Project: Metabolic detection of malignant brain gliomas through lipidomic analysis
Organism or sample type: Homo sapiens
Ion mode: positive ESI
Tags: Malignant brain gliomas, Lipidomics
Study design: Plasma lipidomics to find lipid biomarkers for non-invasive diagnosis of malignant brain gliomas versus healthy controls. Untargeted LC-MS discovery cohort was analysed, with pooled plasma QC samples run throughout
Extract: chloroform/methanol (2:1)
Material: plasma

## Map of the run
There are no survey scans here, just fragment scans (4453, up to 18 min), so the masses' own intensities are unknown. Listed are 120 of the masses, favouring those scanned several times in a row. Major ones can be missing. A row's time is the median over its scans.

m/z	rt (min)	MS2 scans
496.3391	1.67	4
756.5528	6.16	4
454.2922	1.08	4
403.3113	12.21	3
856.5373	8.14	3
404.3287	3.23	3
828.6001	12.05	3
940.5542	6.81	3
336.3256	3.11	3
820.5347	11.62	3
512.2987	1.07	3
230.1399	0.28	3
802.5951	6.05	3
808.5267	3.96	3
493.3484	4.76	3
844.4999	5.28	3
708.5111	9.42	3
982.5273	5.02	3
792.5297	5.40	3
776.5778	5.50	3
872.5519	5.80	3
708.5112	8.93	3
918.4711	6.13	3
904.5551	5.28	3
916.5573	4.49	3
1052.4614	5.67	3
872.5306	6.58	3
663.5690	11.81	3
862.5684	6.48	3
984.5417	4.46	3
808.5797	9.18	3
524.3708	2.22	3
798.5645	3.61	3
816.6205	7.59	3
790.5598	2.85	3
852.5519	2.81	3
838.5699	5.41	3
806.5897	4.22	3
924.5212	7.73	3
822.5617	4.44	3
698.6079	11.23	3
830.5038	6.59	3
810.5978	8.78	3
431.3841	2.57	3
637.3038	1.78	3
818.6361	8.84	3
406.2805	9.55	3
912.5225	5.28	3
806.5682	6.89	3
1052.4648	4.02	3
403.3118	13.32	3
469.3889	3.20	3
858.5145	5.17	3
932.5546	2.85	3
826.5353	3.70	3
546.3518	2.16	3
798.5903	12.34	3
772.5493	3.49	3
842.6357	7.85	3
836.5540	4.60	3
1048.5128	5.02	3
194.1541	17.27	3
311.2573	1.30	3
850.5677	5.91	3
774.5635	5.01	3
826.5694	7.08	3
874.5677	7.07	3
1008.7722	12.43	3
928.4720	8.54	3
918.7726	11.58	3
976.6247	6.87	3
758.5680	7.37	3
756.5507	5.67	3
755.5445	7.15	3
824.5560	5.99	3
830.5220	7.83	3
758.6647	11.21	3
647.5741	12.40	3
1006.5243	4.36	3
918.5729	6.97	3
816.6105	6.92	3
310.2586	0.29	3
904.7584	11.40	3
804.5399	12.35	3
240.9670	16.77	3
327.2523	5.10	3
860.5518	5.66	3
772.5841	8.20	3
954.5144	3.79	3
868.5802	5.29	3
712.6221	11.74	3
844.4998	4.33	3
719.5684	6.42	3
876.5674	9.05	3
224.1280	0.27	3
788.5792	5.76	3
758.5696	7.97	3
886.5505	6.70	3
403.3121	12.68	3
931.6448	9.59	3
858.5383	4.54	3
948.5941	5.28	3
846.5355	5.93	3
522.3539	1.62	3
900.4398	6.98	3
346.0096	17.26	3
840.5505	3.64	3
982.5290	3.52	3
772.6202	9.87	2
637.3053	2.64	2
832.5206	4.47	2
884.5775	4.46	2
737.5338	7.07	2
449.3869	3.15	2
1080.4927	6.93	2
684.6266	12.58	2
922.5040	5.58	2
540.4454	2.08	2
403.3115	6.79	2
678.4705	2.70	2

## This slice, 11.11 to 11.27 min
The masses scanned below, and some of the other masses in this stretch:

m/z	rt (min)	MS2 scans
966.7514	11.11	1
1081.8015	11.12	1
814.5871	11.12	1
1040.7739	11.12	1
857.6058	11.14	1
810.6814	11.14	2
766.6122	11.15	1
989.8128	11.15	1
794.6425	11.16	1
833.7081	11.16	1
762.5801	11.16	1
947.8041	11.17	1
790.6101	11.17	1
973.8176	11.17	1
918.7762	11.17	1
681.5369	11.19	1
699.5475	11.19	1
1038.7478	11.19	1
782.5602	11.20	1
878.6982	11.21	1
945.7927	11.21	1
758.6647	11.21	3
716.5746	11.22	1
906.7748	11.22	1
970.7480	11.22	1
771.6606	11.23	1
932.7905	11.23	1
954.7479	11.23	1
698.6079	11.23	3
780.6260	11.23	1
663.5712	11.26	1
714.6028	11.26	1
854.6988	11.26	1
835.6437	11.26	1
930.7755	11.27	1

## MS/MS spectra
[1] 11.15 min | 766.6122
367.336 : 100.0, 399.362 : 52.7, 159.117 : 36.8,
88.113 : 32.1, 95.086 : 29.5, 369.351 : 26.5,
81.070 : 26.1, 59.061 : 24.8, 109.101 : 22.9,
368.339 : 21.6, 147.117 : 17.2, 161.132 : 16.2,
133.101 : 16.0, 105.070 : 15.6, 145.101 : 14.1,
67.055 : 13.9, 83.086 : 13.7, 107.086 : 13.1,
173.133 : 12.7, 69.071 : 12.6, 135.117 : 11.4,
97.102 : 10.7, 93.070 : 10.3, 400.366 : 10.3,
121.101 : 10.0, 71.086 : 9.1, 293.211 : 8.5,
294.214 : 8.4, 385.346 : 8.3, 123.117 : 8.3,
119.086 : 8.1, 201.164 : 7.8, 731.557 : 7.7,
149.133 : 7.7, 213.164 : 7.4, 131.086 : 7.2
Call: Small ions: 173.133 C13H17+, 161.132 C12H17+, 159.117 C12H15+, 149.133 C11H17+, 147.117 C11H15+, 145.101 C11H13+, 135.117 C10H15+, 133.101 C10H13+, 131.086 C10H11+, 123.117 C9H15+, 121.101 C9H13+, 119.086 C9H11+, 109.101 C8H13+, 107.086 C8H11+, 105.070 C8H9+, 97.102 C7H13+, 95.086 C7H11+, 93.070 C7H9+, 88.113 C5H14N+, 83.086 C6H11+, 81.070 C6H9+, 71.086 C5H11+, 69.071 C5H9+, 67.055 C5H7+, 59.061 C2H7N2+.

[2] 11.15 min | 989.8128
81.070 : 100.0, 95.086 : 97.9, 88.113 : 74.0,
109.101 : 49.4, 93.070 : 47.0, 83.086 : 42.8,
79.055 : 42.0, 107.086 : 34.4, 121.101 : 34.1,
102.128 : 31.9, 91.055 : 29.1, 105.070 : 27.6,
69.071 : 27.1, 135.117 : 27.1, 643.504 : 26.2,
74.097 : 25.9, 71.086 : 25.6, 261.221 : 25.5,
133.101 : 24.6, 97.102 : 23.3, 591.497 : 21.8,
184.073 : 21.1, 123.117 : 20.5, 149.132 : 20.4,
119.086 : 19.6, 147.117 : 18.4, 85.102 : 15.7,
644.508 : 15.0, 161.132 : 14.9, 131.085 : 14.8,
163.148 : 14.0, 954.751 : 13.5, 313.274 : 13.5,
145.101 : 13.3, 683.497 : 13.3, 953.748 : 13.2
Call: Small ions: 163.148 C12H19+, 147.117 C11H15+, 135.117 C10H15+, 133.101 C10H13+, 131.085 C10H11+, 123.117 C9H15+, 121.101 C9H13+, 119.086 C9H11+, 109.101 C8H13+, 107.086 C8H11+, 105.070 C8H9+, 102.128 C6H16N+, 97.102 C7H13+, 95.086 C7H11+, 93.070 C7H9+, 91.055 C7H7+, 88.113 C5H14N+, 85.102 C6H13+, 83.086 C6H11+, 81.070 C6H9+, 79.055 C6H7+, 74.097 C4H12N+, 71.086 C5H11+, 69.071 C5H9+.

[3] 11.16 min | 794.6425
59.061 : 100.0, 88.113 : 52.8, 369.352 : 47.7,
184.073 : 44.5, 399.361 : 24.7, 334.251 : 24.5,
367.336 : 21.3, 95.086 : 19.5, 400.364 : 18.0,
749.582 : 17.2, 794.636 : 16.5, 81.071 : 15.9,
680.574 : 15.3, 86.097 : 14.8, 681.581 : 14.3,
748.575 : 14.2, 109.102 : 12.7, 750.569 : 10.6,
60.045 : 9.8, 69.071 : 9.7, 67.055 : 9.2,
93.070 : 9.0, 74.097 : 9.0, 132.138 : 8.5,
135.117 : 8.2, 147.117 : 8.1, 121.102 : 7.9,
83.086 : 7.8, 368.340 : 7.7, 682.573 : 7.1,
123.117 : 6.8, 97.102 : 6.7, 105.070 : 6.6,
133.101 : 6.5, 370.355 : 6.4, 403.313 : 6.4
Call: Tentative composition C45H90NNaO6P+. This ion alone may not settle the call.
Fragment ions: 794.636 = C45H90NNaO6P+ (precursor); 749.582 = C43H83NaO6P+ loss of C2H7N; 147.117 = C11H15+; 135.117 = C10H15+; 133.101 = C10H13+; 132.138 = C7H18NO+; 123.117 = C9H15+; 121.102 = C9H13+; 109.102 = C8H13+; 105.070 = C8H9+; 97.102 = C7H13+; 95.086 = C7H11+; 93.070 = C7H9+; 88.113 = C5H14N+; 86.097 = C5H12N+; 83.086 = C6H11+; 81.071 = C6H9+; 74.097 = C4H12N+; 69.071 = C5H9+; 67.055 = C5H7+; 60.045 = C2H6NO+

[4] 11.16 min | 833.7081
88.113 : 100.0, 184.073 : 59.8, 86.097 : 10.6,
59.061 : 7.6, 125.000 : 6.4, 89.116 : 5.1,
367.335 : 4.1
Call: Ion C47H98N2O7P+, likely [M+H]+ of C47H97N2O7P; structure open. This scan alone may not settle the call.
Fragment ions: 125.000 = C2H6O4P+; 88.113 = C5H14N+; 86.097 = C5H12N+; 59.061 = C2H7N2+

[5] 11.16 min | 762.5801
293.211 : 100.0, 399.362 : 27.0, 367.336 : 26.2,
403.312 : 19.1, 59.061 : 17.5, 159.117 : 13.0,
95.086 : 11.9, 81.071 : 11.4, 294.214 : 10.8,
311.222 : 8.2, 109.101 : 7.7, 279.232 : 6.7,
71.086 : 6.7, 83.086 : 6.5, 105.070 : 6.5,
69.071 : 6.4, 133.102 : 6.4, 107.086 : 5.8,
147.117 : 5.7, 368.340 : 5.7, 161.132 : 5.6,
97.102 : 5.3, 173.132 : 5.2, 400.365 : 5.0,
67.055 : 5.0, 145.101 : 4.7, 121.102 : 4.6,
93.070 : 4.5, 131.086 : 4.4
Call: Small ions: 161.132 C12H17+, 159.117 C12H15+, 147.117 C11H15+, 133.102 C10H13+, 109.101 C8H13+, 107.086 C8H11+, 105.070 C8H9+, 97.102 C7H13+, 95.086 C7H11+, 83.086 C6H11+, 81.071 C6H9+, 71.086 C5H11+, 69.071 C5H9+, 67.055 C5H7+, 59.061 C2H7N2+.

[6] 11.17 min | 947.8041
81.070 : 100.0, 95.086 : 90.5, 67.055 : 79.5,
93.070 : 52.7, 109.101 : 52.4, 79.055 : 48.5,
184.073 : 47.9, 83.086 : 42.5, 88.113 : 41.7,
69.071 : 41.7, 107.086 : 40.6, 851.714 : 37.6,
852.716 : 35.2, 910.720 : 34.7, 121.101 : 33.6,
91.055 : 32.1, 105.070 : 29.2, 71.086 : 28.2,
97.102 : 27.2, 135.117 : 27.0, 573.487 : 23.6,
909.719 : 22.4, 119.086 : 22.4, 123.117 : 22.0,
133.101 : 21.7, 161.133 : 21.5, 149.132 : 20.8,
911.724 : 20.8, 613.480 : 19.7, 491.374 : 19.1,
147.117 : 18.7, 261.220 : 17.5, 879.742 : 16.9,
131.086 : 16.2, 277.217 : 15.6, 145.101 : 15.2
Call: Losses from the precursor: C5H8 to 879.742. Small ions: 161.133 C12H17+, 149.132 C11H17+, 147.117 C11H15+, 145.101 C11H13+, 135.117 C10H15+, 133.101 C10H13+, 131.086 C10H11+, 123.117 C9H15+, 121.101 C9H13+, 119.086 C9H11+, 109.101 C8H13+, 107.086 C8H11+, 105.070 C8H9+, 97.102 C7H13+, 95.086 C7H11+, 93.070 C7H9+, 91.055 C7H7+, 88.113 C5H14N+, 83.086 C6H11+, 81.070 C6H9+, 79.055 C6H7+, 71.086 C5H11+, 69.071 C5H9+, 67.055 C5H7+.

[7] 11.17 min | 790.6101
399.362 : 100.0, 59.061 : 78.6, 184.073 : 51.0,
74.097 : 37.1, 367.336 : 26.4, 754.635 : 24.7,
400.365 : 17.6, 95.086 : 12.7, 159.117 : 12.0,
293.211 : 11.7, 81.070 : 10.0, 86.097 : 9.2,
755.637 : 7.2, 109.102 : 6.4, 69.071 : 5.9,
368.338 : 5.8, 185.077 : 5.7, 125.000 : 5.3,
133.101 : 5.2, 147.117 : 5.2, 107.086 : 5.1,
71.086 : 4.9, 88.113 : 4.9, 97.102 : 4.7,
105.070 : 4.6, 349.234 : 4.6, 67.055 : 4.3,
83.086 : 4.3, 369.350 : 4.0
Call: Losses from the precursor: HCl to 754.635. Small ions: 159.117 C12H15+, 147.117 C11H15+, 133.101 C10H13+, 109.102 C8H13+, 107.086 C8H11+, 95.086 C7H11+, 86.097 C5H12N+, 81.070 C6H9+, 74.097 C4H12N+, 69.071 C5H9+, 59.061 C2H7N2+.

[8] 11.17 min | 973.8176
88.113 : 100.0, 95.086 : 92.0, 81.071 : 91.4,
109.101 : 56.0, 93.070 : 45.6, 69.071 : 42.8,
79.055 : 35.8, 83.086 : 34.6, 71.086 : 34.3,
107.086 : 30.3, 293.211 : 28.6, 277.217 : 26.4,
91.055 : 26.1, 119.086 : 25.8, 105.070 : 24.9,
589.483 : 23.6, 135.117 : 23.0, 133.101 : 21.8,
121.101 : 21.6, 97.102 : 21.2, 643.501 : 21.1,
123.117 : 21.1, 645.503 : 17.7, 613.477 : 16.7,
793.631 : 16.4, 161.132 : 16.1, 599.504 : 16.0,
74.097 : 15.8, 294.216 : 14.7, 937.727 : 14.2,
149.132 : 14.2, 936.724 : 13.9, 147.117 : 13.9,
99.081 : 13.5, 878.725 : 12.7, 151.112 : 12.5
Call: Small ions: 161.132 C12H17+, 149.132 C11H17+, 147.117 C11H15+, 135.117 C10H15+, 133.101 C10H13+, 123.117 C9H15+, 121.101 C9H13+, 119.086 C9H11+, 109.101 C8H13+, 107.086 C8H11+, 105.070 C8H9+, 97.102 C7H13+, 95.086 C7H11+, 93.070 C7H9+, 91.055 C7H7+, 88.113 C5H14N+, 83.086 C6H11+, 81.071 C6H9+, 79.055 C6H7+, 74.097 C4H12N+, 71.086 C5H11+, 69.071 C5H9+.

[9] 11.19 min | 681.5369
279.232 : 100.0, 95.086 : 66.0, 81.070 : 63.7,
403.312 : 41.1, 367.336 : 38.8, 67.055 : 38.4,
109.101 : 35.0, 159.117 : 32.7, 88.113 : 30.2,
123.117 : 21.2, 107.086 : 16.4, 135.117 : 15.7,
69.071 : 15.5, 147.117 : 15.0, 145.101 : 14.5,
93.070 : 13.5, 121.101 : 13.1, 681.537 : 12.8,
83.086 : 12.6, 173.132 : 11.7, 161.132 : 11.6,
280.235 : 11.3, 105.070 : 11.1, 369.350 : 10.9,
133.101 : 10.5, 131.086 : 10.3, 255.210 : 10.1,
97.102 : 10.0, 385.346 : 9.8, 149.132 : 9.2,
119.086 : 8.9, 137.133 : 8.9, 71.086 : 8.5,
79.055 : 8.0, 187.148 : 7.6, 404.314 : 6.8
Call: Small ions: 159.117 C12H15+, 149.132 C11H17+, 147.117 C11H15+, 145.101 C11H13+, 137.133 C10H17+, 135.117 C10H15+, 133.101 C10H13+, 131.086 C10H11+, 123.117 C9H15+, 121.101 C9H13+, 119.086 C9H11+, 109.101 C8H13+, 107.086 C8H11+, 105.070 C8H9+, 97.102 C7H13+, 95.086 C7H11+, 93.070 C7H9+, 88.113 C5H14N+, 83.086 C6H11+, 81.070 C6H9+, 79.055 C6H7+, 71.086 C5H11+, 69.071 C5H9+, 67.055 C5H7+.

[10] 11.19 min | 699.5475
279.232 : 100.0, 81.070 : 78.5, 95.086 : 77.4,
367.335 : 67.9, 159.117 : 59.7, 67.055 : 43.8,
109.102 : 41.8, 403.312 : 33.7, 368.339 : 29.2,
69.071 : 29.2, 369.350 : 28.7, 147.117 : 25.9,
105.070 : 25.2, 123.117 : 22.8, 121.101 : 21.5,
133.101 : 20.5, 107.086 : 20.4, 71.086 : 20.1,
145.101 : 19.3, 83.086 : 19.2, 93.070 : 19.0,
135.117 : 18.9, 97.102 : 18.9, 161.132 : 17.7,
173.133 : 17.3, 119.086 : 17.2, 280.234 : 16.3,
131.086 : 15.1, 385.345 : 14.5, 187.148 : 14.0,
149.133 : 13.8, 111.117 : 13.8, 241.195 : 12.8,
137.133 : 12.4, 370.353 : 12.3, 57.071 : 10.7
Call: Small ions: 173.133 C13H17+, 159.117 C12H15+, 149.133 C11H17+, 147.117 C11H15+, 145.101 C11H13+, 137.133 C10H17+, 135.117 C10H15+, 133.101 C10H13+, 131.086 C10H11+, 123.117 C9H15+, 121.101 C9H13+, 119.086 C9H11+, 111.117 C8H15+, 109.102 C8H13+, 107.086 C8H11+, 105.070 C8H9+, 97.102 C7H13+, 95.086 C7H11+, 93.070 C7H9+, 83.086 C6H11+, 81.070 C6H9+, 71.086 C5H11+, 69.071 C5H9+, 67.055 C5H7+, 57.071 C4H9+. Formula candidates: C39H75N2O8+, score 0.09.

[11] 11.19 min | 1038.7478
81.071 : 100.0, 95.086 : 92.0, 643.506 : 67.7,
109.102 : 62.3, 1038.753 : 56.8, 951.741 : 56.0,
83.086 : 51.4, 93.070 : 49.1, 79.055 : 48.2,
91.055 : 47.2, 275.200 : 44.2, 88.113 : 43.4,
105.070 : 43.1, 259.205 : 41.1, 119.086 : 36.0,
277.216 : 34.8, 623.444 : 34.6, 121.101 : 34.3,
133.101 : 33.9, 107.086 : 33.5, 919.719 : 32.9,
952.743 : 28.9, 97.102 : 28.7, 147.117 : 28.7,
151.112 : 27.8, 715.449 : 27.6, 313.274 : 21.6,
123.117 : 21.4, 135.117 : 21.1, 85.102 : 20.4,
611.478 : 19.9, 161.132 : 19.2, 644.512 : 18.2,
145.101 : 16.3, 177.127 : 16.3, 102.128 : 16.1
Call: Small ions: 161.132 C12H17+, 147.117 C11H15+, 145.101 C11H13+, 135.117 C10H15+, 133.101 C10H13+, 123.117 C9H15+, 121.101 C9H13+, 119.086 C9H11+, 109.102 C8H13+, 107.086 C8H11+, 105.070 C8H9+, 102.128 C6H16N+, 97.102 C7H13+, 95.086 C7H11+, 93.070 C7H9+, 91.055 C7H7+, 88.113 C5H14N+, 85.102 C6H13+, 83.086 C6H11+, 81.071 C6H9+, 79.055 C6H7+.

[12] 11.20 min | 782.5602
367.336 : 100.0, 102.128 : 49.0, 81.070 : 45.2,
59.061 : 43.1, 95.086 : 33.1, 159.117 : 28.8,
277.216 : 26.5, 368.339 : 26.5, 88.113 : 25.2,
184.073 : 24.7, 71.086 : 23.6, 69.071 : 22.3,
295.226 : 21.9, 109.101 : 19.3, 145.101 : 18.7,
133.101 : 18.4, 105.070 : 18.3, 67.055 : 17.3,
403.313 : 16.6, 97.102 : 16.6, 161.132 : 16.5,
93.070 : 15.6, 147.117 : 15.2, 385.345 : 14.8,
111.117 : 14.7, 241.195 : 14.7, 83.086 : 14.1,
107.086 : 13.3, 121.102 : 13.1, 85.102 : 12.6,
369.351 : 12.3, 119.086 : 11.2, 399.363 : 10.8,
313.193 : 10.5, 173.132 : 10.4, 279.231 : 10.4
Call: Small ions: 161.132 C12H17+, 159.117 C12H15+, 147.117 C11H15+, 145.101 C11H13+, 133.101 C10H13+, 121.102 C9H13+, 119.086 C9H11+, 111.117 C8H15+, 109.101 C8H13+, 107.086 C8H11+, 105.070 C8H9+, 102.128 C6H16N+, 97.102 C7H13+, 95.086 C7H11+, 93.070 C7H9+, 88.113 C5H14N+, 85.102 C6H13+, 83.086 C6H11+, 81.070 C6H9+, 71.086 C5H11+, 69.071 C5H9+, 67.055 C5H7+, 59.061 C2H7N2+.

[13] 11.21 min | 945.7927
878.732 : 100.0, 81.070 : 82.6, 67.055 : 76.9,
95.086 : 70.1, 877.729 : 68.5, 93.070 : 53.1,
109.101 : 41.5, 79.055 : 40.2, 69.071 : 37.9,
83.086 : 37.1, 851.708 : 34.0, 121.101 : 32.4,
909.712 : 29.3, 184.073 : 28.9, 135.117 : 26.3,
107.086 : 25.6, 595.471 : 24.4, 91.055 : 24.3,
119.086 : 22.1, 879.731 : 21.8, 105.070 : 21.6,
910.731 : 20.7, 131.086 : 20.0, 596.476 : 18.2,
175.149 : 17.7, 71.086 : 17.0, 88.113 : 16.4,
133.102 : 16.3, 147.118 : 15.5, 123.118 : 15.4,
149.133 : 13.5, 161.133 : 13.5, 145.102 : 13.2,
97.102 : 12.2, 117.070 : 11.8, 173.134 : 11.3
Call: Tentative composition C57H105N2O8+. This ion alone may not settle the call.
Fragment ions: 878.732 = C56H96NO6+; 851.708 = C50H95N2O8+ loss of C7H10; 596.476 = C34H64N2O6+•; 595.471 = C34H63N2O6+; 175.149 = C13H19+; 173.134 = C13H17+; 161.133 = C12H17+; 149.133 = C11H17+; 147.118 = C11H15+; 145.102 = C11H13+; 135.117 = C10H15+; 133.102 = C10H13+; 131.086 = C10H11+; 123.118 = C9H15+; 121.101 = C9H13+; 119.086 = C9H11+; 117.070 = C9H9+; 109.101 = C8H13+; 107.086 = C8H11+; 105.070 = C8H9+; 97.102 = C7H13+; 95.086 = C7H11+; 93.070 = C7H9+; 91.055 = C7H7+; 88.113 = C5H14N+; 83.086 = C6H11+; 81.070 = C6H9+; 79.055 = C6H7+; 71.086 = C5H11+; 69.071 = C5H9+; 67.055 = C5H7+

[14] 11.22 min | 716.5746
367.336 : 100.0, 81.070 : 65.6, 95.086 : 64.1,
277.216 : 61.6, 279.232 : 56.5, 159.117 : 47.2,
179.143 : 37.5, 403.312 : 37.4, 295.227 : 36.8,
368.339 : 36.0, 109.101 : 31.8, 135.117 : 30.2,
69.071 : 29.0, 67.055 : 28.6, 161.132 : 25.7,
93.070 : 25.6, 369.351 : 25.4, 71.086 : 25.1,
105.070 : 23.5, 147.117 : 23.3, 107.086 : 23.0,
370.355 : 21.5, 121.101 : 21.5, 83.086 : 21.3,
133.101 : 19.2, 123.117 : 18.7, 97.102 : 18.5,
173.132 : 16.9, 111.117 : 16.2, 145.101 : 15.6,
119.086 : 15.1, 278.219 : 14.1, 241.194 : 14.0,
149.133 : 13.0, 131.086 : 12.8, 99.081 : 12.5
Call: Small ions: 161.132 C12H17+, 159.117 C12H15+, 149.133 C11H17+, 147.117 C11H15+, 145.101 C11H13+, 135.117 C10H15+, 133.101 C10H13+, 131.086 C10H11+, 123.117 C9H15+, 121.101 C9H13+, 119.086 C9H11+, 111.117 C8H15+, 109.101 C8H13+, 107.086 C8H11+, 105.070 C8H9+, 97.102 C7H13+, 95.086 C7H11+, 93.070 C7H9+, 83.086 C6H11+, 81.070 C6H9+, 71.086 C5H11+, 69.071 C5H9+, 67.055 C5H7+.

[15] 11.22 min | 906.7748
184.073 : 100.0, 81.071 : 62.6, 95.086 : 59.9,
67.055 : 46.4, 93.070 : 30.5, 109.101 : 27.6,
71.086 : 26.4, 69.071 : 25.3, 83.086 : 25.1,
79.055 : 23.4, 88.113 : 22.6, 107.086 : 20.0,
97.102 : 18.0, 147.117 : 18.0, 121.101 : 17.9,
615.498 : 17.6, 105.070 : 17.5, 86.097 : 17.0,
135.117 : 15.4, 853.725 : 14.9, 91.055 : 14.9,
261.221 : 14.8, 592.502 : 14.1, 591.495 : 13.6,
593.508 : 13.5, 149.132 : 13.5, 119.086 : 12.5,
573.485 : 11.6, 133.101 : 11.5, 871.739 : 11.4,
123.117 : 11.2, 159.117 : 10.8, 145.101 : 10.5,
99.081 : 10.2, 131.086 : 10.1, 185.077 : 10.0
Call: Losses from the precursor: H2O + NH3 to 871.739. Small ions: 159.117 C12H15+, 149.132 C11H17+, 147.117 C11H15+, 145.101 C11H13+, 135.117 C10H15+, 133.101 C10H13+, 131.086 C10H11+, 123.117 C9H15+, 121.101 C9H13+, 119.086 C9H11+, 109.101 C8H13+, 107.086 C8H11+, 105.070 C8H9+, 97.102 C7H13+, 95.086 C7H11+, 93.070 C7H9+, 91.055 C7H7+, 88.113 C5H14N+, 86.097 C5H12N+, 83.086 C6H11+, 81.071 C6H9+, 79.055 C6H7+, 71.086 C5H11+, 69.071 C5H9+, 67.055 C5H7+.

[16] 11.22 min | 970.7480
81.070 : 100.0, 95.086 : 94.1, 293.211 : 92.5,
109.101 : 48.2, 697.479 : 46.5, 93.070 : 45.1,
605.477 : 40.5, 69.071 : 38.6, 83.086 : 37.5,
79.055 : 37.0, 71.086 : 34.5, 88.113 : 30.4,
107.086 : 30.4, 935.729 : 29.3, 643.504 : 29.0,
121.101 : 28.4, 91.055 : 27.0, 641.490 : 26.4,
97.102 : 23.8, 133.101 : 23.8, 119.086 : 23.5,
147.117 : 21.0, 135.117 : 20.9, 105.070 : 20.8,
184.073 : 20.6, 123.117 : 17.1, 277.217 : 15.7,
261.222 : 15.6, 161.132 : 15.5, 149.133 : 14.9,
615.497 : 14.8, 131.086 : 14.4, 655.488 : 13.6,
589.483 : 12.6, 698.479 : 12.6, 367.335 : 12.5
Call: Tentative composition C57H105KNO8+. This ion alone may not settle the call.
Fragment ions: 698.479 = C40H69KNO6+; 697.479 = C41H70KO6+; 641.490 = C39H70KO4+; 615.497 = C39H67O5+; 605.477 = C37H65O6+; 589.483 = C37H65O5+; 367.335 = C27H43+; 293.211 = C18H29O3+; 277.217 = C18H29O2+; 261.222 = C18H29O+; 161.132 = C12H17+; 149.133 = C11H17+; 147.117 = C11H15+; 135.117 = C10H15+; 133.101 = C10H13+; 131.086 = C10H11+; 123.117 = C9H15+; 121.101 = C9H13+; 119.086 = C9H11+; 109.101 = C8H13+; 107.086 = C8H11+; 105.070 = C8H9+; 97.102 = C7H13+; 95.086 = C7H11+; 93.070 = C7H9+; 91.055 = C7H7+; 88.113 = C5H14N+; 83.086 = C6H11+; 81.070 = C6H9+; 79.055 = C6H7+; 71.086 = C5H11+; 69.071 = C5H9+

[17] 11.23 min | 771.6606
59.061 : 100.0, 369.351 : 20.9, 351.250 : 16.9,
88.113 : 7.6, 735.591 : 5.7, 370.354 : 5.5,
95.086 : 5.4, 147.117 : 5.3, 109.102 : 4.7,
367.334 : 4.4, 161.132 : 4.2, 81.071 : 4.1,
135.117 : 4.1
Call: Small ions: 95.086 C7H11+, 88.113 C5H14N+, 59.061 C2H7N2+.

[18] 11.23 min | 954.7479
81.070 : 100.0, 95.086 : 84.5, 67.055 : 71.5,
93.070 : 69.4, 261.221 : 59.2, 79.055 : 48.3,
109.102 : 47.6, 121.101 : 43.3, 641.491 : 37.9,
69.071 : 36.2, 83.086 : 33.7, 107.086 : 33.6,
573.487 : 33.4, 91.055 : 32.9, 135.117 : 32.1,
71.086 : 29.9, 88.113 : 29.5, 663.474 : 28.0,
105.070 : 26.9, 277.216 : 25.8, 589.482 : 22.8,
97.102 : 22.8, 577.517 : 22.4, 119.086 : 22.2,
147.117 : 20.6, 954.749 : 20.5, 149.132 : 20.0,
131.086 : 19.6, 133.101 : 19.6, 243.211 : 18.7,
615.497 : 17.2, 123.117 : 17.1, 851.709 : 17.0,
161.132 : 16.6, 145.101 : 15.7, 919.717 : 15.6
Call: Losses from the precursor: H2O + NH3 to 919.717. Small ions: 161.132 C12H17+, 147.117 C11H15+, 145.101 C11H13+, 135.117 C10H15+, 133.101 C10H13+, 131.086 C10H11+, 123.117 C9H15+, 121.101 C9H13+, 119.086 C9H11+, 109.102 C8H13+, 107.086 C8H11+, 105.070 C8H9+, 97.102 C7H13+, 95.086 C7H11+, 93.070 C7H9+, 91.055 C7H7+, 88.113 C5H14N+, 83.086 C6H11+, 81.070 C6H9+, 79.055 C6H7+, 71.086 C5H11+, 69.071 C5H9+, 67.055 C5H7+.

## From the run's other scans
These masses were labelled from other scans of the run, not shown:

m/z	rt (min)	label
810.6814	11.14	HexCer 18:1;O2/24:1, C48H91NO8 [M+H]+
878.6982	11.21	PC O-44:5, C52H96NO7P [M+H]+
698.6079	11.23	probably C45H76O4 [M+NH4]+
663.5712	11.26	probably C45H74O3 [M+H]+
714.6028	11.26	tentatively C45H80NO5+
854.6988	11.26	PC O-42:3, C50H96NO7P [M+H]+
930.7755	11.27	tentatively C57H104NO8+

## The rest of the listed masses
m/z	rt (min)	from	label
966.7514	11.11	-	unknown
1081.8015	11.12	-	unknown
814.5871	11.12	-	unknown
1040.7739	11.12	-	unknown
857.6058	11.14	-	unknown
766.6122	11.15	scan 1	unknown
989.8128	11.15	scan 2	unknown
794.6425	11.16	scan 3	tentatively C45H90NNaO6P+
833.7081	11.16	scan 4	probably C47H97N2O7P [M+H]+
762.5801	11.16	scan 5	unknown
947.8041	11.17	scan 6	unknown
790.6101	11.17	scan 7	unknown
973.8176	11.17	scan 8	unknown
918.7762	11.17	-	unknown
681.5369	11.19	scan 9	unknown
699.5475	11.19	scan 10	unknown
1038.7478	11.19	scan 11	unknown
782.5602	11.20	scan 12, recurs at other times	unknown (perhaps background, or a peak's tail)
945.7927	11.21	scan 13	tentatively C57H105N2O8+
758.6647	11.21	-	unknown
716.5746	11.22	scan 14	unknown
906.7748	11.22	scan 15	unknown
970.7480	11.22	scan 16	tentatively C57H105KNO8+
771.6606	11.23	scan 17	unknown
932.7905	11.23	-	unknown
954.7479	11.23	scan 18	unknown
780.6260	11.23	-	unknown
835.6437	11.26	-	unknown